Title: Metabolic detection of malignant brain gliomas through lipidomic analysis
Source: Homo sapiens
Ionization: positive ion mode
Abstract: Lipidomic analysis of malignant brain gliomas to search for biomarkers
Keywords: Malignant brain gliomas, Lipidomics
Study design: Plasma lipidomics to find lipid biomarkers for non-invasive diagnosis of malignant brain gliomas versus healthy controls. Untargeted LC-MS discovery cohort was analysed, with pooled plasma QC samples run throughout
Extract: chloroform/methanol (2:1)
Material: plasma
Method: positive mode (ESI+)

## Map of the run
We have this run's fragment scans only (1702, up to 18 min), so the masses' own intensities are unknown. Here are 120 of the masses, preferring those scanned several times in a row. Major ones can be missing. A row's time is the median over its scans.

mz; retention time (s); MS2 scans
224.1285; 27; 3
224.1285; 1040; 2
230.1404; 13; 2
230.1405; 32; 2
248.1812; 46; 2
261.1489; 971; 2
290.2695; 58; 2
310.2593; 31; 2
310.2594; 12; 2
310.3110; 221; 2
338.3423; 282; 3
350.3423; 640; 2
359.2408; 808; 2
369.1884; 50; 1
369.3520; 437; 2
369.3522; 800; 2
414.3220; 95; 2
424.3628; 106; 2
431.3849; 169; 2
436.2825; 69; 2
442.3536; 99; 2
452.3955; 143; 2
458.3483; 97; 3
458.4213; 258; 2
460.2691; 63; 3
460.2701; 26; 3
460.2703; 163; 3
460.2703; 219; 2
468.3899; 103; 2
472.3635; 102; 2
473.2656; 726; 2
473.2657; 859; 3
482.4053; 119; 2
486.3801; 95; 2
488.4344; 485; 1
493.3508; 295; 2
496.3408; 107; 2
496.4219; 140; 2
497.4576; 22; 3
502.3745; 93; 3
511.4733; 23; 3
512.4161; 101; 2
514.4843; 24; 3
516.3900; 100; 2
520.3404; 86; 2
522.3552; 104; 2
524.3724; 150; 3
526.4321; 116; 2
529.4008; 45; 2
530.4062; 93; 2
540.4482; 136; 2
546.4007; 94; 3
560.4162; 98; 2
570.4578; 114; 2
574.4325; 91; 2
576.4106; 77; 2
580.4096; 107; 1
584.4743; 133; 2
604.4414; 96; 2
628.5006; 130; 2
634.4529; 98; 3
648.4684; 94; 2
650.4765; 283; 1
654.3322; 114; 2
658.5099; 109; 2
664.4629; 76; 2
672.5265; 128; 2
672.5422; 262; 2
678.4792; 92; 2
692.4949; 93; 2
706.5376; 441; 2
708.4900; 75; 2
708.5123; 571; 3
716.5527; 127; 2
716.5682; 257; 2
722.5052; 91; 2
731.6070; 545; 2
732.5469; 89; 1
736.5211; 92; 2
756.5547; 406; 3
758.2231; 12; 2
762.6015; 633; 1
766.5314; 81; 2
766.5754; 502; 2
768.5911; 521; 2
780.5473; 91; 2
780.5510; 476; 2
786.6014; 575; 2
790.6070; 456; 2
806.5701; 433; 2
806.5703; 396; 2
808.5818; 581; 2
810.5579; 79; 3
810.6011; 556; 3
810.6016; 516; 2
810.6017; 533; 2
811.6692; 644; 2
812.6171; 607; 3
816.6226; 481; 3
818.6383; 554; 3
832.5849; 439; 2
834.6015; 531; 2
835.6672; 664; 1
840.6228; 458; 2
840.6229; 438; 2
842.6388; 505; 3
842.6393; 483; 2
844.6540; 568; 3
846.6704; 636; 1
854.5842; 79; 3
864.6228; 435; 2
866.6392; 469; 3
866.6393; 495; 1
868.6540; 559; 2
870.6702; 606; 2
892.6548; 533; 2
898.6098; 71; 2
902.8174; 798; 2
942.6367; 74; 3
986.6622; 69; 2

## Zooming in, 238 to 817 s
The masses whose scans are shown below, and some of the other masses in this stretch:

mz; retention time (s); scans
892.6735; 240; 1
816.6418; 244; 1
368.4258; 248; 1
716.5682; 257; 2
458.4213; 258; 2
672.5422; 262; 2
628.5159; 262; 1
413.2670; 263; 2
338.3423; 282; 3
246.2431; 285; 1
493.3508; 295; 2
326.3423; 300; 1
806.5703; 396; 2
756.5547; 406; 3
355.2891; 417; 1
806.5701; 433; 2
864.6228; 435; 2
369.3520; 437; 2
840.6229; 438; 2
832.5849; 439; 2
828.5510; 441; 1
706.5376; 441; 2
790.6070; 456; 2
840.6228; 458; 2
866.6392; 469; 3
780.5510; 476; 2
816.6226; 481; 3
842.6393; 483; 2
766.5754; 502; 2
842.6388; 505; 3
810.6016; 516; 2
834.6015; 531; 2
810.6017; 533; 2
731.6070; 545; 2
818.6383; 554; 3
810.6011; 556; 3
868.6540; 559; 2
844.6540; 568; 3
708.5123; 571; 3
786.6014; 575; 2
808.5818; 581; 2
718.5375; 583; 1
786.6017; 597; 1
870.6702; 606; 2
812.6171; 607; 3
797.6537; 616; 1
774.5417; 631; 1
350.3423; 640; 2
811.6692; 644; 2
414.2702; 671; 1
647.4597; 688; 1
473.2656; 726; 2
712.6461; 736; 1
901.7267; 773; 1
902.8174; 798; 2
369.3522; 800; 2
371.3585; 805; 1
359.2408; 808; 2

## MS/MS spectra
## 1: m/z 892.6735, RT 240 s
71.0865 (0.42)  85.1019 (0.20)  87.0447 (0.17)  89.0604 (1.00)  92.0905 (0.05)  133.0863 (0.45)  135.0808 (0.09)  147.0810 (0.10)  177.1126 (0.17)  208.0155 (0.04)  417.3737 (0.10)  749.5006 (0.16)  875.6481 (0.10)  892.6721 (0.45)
Likely formula C48H90O13 ([M+NH4]+, ion C48H94NO13+). Confidence 0.92.
Peak assignments:
- 71.0865: C5H11+
- 85.1019: C6H13+
- 87.0447: C4H7O2+
- 135.0808: C9H11O+
- 147.0810: C10H11O+
- 417.3737: C28H49O2+
- 875.6481: C48H91O13+
- 892.6721: C48H94NO13+ precursor

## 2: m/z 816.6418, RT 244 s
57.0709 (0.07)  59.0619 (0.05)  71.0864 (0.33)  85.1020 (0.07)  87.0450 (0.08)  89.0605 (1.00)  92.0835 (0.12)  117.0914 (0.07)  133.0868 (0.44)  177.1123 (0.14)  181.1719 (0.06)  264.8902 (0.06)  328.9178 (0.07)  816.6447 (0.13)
Likely formula C42H86O13 ([M+NH4]+, ion C42H90NO13+). Confidence 0.94. Likely class: Organooxygen compounds.
Structure candidates for C42H86O13 [M+NH4]+, most likely first:
- CCCCCCCCCCCCCCCCCCOCCOCCOCCOCCOCCOCCOCCOCCOCCOCCOCCOCCO: 49%
- other: 51%
Peak assignments:
- 57.0709: C4H9+
- 71.0864: C5H11+
- 85.1020: C6H13+
- 87.0450: C4H7O2+
- 89.0605: C4H9O2+
- 117.0914: C6H13O2+
- 133.0868: C6H13O3+
- 177.1123: C8H17O4+
- 816.6447: C42H90NO13+ precursor

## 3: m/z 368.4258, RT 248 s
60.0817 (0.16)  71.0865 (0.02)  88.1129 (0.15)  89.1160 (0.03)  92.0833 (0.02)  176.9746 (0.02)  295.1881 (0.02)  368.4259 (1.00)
Ion formula C25H54N+; adduct and structure open. Confidence 0.95. Likely class: Organonitrogen compounds.
Structure candidates for C25H54N [M]+, most likely first:
- docosyl(trimethyl)azanium, CCCCCCCCCCCCCCCCCCCCCC[N+](C)(C)C: 14%
- diethyl-icosyl-methylazanium, CCCCCCCCCCCCCCCCCCCC[N+](C)(CC)CC: 5%
- other: 81%
Peak assignments:
- 60.0817: C3H10N+
- 71.0865: C5H11+
- 88.1129: C5H14N+
- 368.4259: C25H54N+ precursor

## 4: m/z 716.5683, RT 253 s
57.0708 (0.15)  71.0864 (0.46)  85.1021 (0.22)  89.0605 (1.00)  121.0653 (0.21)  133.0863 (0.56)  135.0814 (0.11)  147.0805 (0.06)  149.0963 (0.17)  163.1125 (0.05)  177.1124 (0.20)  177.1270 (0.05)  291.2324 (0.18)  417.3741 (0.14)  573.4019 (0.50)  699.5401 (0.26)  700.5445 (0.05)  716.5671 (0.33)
Ion formula C40H78NO9+; adduct and structure open. Confidence 0.93. Likely class: Phenol ethers.
Peak assignments:
- 57.0708: C4H9+
- 71.0864: C5H11+
- 85.1021: C6H13+
- 121.0653: C8H9O+
- 135.0814: C9H11O+
- 147.0805: C10H11O+
- 149.0963: C10H13O+
- 163.1125: C11H15O+
- 291.2324: C19H31O2+
- 573.4019: C31H57O9+
- 716.5671: C40H78NO9+ precursor

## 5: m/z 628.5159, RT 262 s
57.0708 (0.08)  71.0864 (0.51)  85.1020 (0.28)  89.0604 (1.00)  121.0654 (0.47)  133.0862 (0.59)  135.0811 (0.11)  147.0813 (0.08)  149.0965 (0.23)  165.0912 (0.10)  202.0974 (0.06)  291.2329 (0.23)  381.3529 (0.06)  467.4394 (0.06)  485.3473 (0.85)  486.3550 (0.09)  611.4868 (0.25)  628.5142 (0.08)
Likely formula C36H66O7 ([M+NH4]+, ion C36H70NO7+). Confidence 0.99.
Structure candidates for C36H66O7 [M+NH4]+, most likely first:
- CCCCCCCCCOCCOCCOCCOCCOCCOCCOc1ccc(CCCCCCCCC)cc1 (in silico): 9%
- CCCCCCCCCCCCCCCCCCc1ccc(OCCOCCOCCOCCOCCOCCO)cc1: 7%
- other: 84%
Peak assignments:
- 57.0708: C4H9+
- 71.0864: C5H11+
- 85.1020: C6H13+
- 121.0654: C8H9O+
- 135.0811: C9H11O+
- 147.0813: C10H11O+
- 149.0965: C10H13O+
- 165.0912: C10H13O2+
- 291.2329: C19H31O2+
- 628.5142: C36H70NO7+ precursor

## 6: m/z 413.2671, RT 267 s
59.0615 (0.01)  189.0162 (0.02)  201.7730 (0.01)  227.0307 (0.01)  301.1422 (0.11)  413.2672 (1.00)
[M+Na]+ of C24H38O4; a weak lead is Dioctyl Phthalate, CCCCCCCCOC(=O)c1ccccc1C(=O)OCCCCCCCC or something close to it. Confidence 0.61. Likely class: Benzene and substituted derivatives.
Structure candidates for C24H38O4 [M+Na]+, most likely first:
- Dioctyl Phthalate, CCCCCCCCOC(=O)c1ccccc1C(=O)OCCCCCCCC: 48%
- Diisooctyl phthalate, CC(C)CCCCCOC(=O)c1ccccc1C(=O)OCCCCCC(C)C: 16%
- CCCCCCC(C)OC(=O)c1ccccc1C(=O)OC(C)CCCCCC: 6%
- other: 30%
Peak assignments:
- 189.0162: C8H6NaO4+
- 301.1422: C16H22NaO4+
- 413.2672: C24H38NaO4+ precursor

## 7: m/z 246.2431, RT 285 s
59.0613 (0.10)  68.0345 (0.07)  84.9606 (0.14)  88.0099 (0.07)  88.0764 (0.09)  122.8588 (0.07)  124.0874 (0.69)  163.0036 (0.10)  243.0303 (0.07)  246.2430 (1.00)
Likely formula C14H28O2 ([M+NH4]+, ion C14H32NO2+).

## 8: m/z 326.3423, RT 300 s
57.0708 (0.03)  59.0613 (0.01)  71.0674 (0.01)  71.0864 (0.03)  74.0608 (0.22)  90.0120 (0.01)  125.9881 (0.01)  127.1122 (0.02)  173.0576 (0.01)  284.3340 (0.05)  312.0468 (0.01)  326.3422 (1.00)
Likely formula C21H43NO ([M+H]+, ion C21H44NO+). Confidence 0.92. Likely class: Carboxylic acids and derivatives.
Structure candidates for C21H43NO [M+H]+, most likely first:
- N-methyl-N-octadecylacetamide, CCCCCCCCCCCCCCCCCCN(C)C(C)=O: 48%
- other: 52%
Peak assignments:
- 57.0708: C4H9+
- 71.0864: C5H11+
- 74.0608: C3H8NO+
- 127.1122: C8H15O+
- 326.3422: C21H44NO+ precursor

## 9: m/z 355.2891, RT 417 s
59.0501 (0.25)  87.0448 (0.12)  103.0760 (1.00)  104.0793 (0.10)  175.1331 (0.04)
Likely formula C17H36O6 ([M+NH4]+, ion C17H40NO6+). The selected precursor is its M+1 isotope peak. Confidence 0.77.

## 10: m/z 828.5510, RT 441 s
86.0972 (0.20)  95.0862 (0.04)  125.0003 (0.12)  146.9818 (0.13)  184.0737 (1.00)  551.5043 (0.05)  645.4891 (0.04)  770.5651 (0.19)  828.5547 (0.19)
Ion formula C46H80NNaO8P+; adduct and structure open. Confidence 0.91. Likely class: Glycerophospholipids. This ion alone may not settle the call.
Peak assignments:
- 86.0972: C5H12N+
- 95.0862: C7H11+
- 146.9818: C2H5NaO4P+
- 551.5043: C33H68NaO4+
- 770.5651: C45H80NaO6P+•
- 828.5547: C46H80NNaO8P+ precursor

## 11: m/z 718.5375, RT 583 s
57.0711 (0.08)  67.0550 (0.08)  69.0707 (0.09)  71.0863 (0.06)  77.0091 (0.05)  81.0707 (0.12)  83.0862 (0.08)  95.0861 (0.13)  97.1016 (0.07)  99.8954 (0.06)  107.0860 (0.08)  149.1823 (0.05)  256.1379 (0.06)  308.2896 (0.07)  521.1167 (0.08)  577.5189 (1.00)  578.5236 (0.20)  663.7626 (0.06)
PE 34:1, C39H76NO8P, [M+H]+; phosphatidylethanolamine by its class-specific fragments.
Peak assignments:
- 57.0711: C4H9+
- 67.0550: C5H7+
- 69.0707: C5H9+
- 71.0863: C5H11+
- 81.0707: C6H9+
- 83.0862: C6H11+
- 95.0861: C7H11+
- 97.1016: C7H13+
- 107.0860: C8H11+

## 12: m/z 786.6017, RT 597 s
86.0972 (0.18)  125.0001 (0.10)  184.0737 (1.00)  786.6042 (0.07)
Ion formula C44H85NO8P+; adduct and structure open. Confidence 1.00. Likely class: Glycerophospholipids.
Peak assignments:
- 86.0972: C5H12N+
- 125.0001: C2H6O4P+
- 184.0737: C5H15NO4P+
- 786.6042: C44H85NO8P+ precursor

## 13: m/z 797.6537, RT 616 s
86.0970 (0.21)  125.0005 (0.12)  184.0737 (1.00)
Ion formula C46H90N2O6P+; adduct and structure open. Confidence 0.98. Likely class: Sphingolipids.
Peak assignments:
- 86.0970: C5H12N+
- 125.0005: C2H6O4P+
- 184.0737: C5H15NO4P+

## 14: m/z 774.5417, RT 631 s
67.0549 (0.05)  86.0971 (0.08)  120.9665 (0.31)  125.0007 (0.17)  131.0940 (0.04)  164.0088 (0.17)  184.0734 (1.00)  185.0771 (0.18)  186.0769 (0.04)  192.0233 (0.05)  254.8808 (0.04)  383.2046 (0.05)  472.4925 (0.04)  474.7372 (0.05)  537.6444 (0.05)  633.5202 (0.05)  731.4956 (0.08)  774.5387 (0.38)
Ion formula C43H78NNaO7P+; adduct and structure open. Confidence 0.97. Likely class: Glycerophospholipids. This ion alone may not settle the call.
Peak assignments:
- 67.0549: C5H7+
- 86.0971: C5H12N+
- 164.0088: C2H8NNaO4P+
- 774.5387: C43H78NNaO7P+ precursor

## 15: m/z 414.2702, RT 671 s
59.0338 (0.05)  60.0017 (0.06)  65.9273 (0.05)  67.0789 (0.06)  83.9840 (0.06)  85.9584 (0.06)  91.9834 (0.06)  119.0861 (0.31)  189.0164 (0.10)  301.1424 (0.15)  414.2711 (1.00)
[M+Na]+ of C24H38O4; a weak lead is Dioctyl Phthalate, CCCCCCCCOC(=O)c1ccccc1C(=O)OCCCCCCCC or something close to it. Confidence 0.54. Likely class: Benzene and substituted derivatives. The selected precursor is its M+1 isotope peak.

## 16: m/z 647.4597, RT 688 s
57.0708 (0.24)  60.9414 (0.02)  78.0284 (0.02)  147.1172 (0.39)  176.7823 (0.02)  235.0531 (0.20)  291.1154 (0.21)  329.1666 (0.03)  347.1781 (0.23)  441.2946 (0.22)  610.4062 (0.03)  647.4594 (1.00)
Likely formula C42H63O3P ([M+H]+, ion C42H64O3P+). Confidence 0.94. Likely class: Benzene and substituted derivatives.
Peak assignments:
- 57.0708: C4H9+
- 147.1172: C11H15+
- 235.0531: C12H12O3P+
- 291.1154: C16H20O3P+
- 347.1781: C20H28O3P+
- 647.4594: C42H64O3P+ precursor

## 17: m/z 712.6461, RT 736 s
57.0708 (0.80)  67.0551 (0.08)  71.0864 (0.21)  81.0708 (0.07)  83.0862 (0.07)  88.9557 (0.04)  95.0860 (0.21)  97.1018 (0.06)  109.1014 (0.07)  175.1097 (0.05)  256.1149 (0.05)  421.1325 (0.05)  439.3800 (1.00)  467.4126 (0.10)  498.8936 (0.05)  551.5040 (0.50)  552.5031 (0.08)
Level 3: TG 40:0 | C43H82O6 | [M+NH4]+.
Peak assignments:
- 57.0708: C4H9+
- 67.0551: C5H7+
- 71.0864: C5H11+
- 81.0708: C6H9+
- 83.0862: C6H11+
- 95.0860: C7H11+
- 97.1018: C7H13+
- 109.1014: C8H13+
- 439.3800: C27H51O4+
- 467.4126: C29H55O4+
- 552.5031: C34H66NO4+

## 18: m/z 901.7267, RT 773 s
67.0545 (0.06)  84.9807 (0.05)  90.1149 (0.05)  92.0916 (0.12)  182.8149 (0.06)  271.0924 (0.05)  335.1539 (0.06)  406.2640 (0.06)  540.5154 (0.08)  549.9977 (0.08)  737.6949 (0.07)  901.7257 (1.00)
Best ion formula, uncertain: C57H98NaO6+. This scan alone may not settle the call.

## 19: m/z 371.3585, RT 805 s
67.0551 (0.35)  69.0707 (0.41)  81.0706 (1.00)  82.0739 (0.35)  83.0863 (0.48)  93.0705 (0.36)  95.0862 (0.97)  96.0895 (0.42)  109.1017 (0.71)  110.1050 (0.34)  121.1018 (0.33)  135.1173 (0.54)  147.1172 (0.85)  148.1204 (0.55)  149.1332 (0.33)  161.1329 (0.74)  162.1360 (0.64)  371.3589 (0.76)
Best ion formula, uncertain: C27H45+. The selected precursor is its M+2 isotope peak. Confidence 0.70.

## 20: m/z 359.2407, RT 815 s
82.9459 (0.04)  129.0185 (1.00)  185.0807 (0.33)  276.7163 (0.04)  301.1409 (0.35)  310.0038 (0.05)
Ion formula C17H36NaO6+; adduct and structure open. This ion alone may not settle the call.

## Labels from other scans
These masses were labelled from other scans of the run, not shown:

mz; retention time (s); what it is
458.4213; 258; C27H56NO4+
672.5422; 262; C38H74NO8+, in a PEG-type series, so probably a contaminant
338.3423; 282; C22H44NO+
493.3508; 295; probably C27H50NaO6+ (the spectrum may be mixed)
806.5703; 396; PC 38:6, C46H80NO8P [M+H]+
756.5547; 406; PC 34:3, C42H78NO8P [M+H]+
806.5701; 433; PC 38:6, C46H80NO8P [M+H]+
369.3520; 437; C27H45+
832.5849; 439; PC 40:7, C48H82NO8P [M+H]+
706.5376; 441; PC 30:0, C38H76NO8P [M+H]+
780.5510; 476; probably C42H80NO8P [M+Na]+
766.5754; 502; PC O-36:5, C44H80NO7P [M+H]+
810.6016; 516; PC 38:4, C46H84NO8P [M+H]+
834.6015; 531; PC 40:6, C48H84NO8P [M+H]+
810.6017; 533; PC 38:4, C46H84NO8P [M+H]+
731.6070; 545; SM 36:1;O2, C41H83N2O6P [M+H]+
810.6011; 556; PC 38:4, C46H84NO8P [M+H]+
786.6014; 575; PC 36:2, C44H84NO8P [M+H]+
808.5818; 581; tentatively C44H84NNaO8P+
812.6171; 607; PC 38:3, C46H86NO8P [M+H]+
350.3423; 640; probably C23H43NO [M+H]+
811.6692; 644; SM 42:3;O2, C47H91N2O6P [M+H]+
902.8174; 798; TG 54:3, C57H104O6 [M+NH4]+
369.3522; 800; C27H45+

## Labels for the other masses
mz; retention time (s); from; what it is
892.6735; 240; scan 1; probably C48H90O13 [M+NH4]+, in a PEG-type series, so probably a contaminant
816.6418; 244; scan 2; probably C42H86O13 [M+NH4]+
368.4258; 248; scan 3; C25H54N+
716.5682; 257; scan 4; C40H78NO9+, in a PEG-type series, so probably a contaminant
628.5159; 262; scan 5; probably C36H66O7 [M+NH4]+, in a PEG-type series, so probably a contaminant
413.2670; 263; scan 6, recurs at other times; tentatively Dioctyl Phthalate or an isomer, C24H38O4 [M+Na]+, usually a lab contaminant (perhaps background, or a peak's tail)
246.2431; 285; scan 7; probably C14H28O2 [M+NH4]+
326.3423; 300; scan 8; probably C21H43NO [M+H]+
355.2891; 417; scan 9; perhaps an isotope peak of C17H40NO6+
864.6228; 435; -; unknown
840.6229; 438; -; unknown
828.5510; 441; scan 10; probably C46H80NNaO8P+
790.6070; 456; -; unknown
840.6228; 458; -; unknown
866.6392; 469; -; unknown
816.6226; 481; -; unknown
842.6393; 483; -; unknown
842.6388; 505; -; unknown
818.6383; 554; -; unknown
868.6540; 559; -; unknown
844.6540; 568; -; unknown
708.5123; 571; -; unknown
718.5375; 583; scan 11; PE 34:1, C39H76NO8P [M+H]+
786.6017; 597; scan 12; C44H85NO8P+
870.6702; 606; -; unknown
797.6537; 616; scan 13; C46H90N2O6P+
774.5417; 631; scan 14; probably C43H78NNaO7P+
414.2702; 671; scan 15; perhaps an isotope peak of C24H38NaO4+
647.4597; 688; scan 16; probably C42H63O3P [M+H]+
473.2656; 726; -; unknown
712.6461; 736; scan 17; TG 40:0, C43H82O6 [M+NH4]+
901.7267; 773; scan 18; tentatively C57H98NaO6+
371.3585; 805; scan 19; perhaps an isotope peak of C27H45+
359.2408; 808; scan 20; probably C17H36NaO6+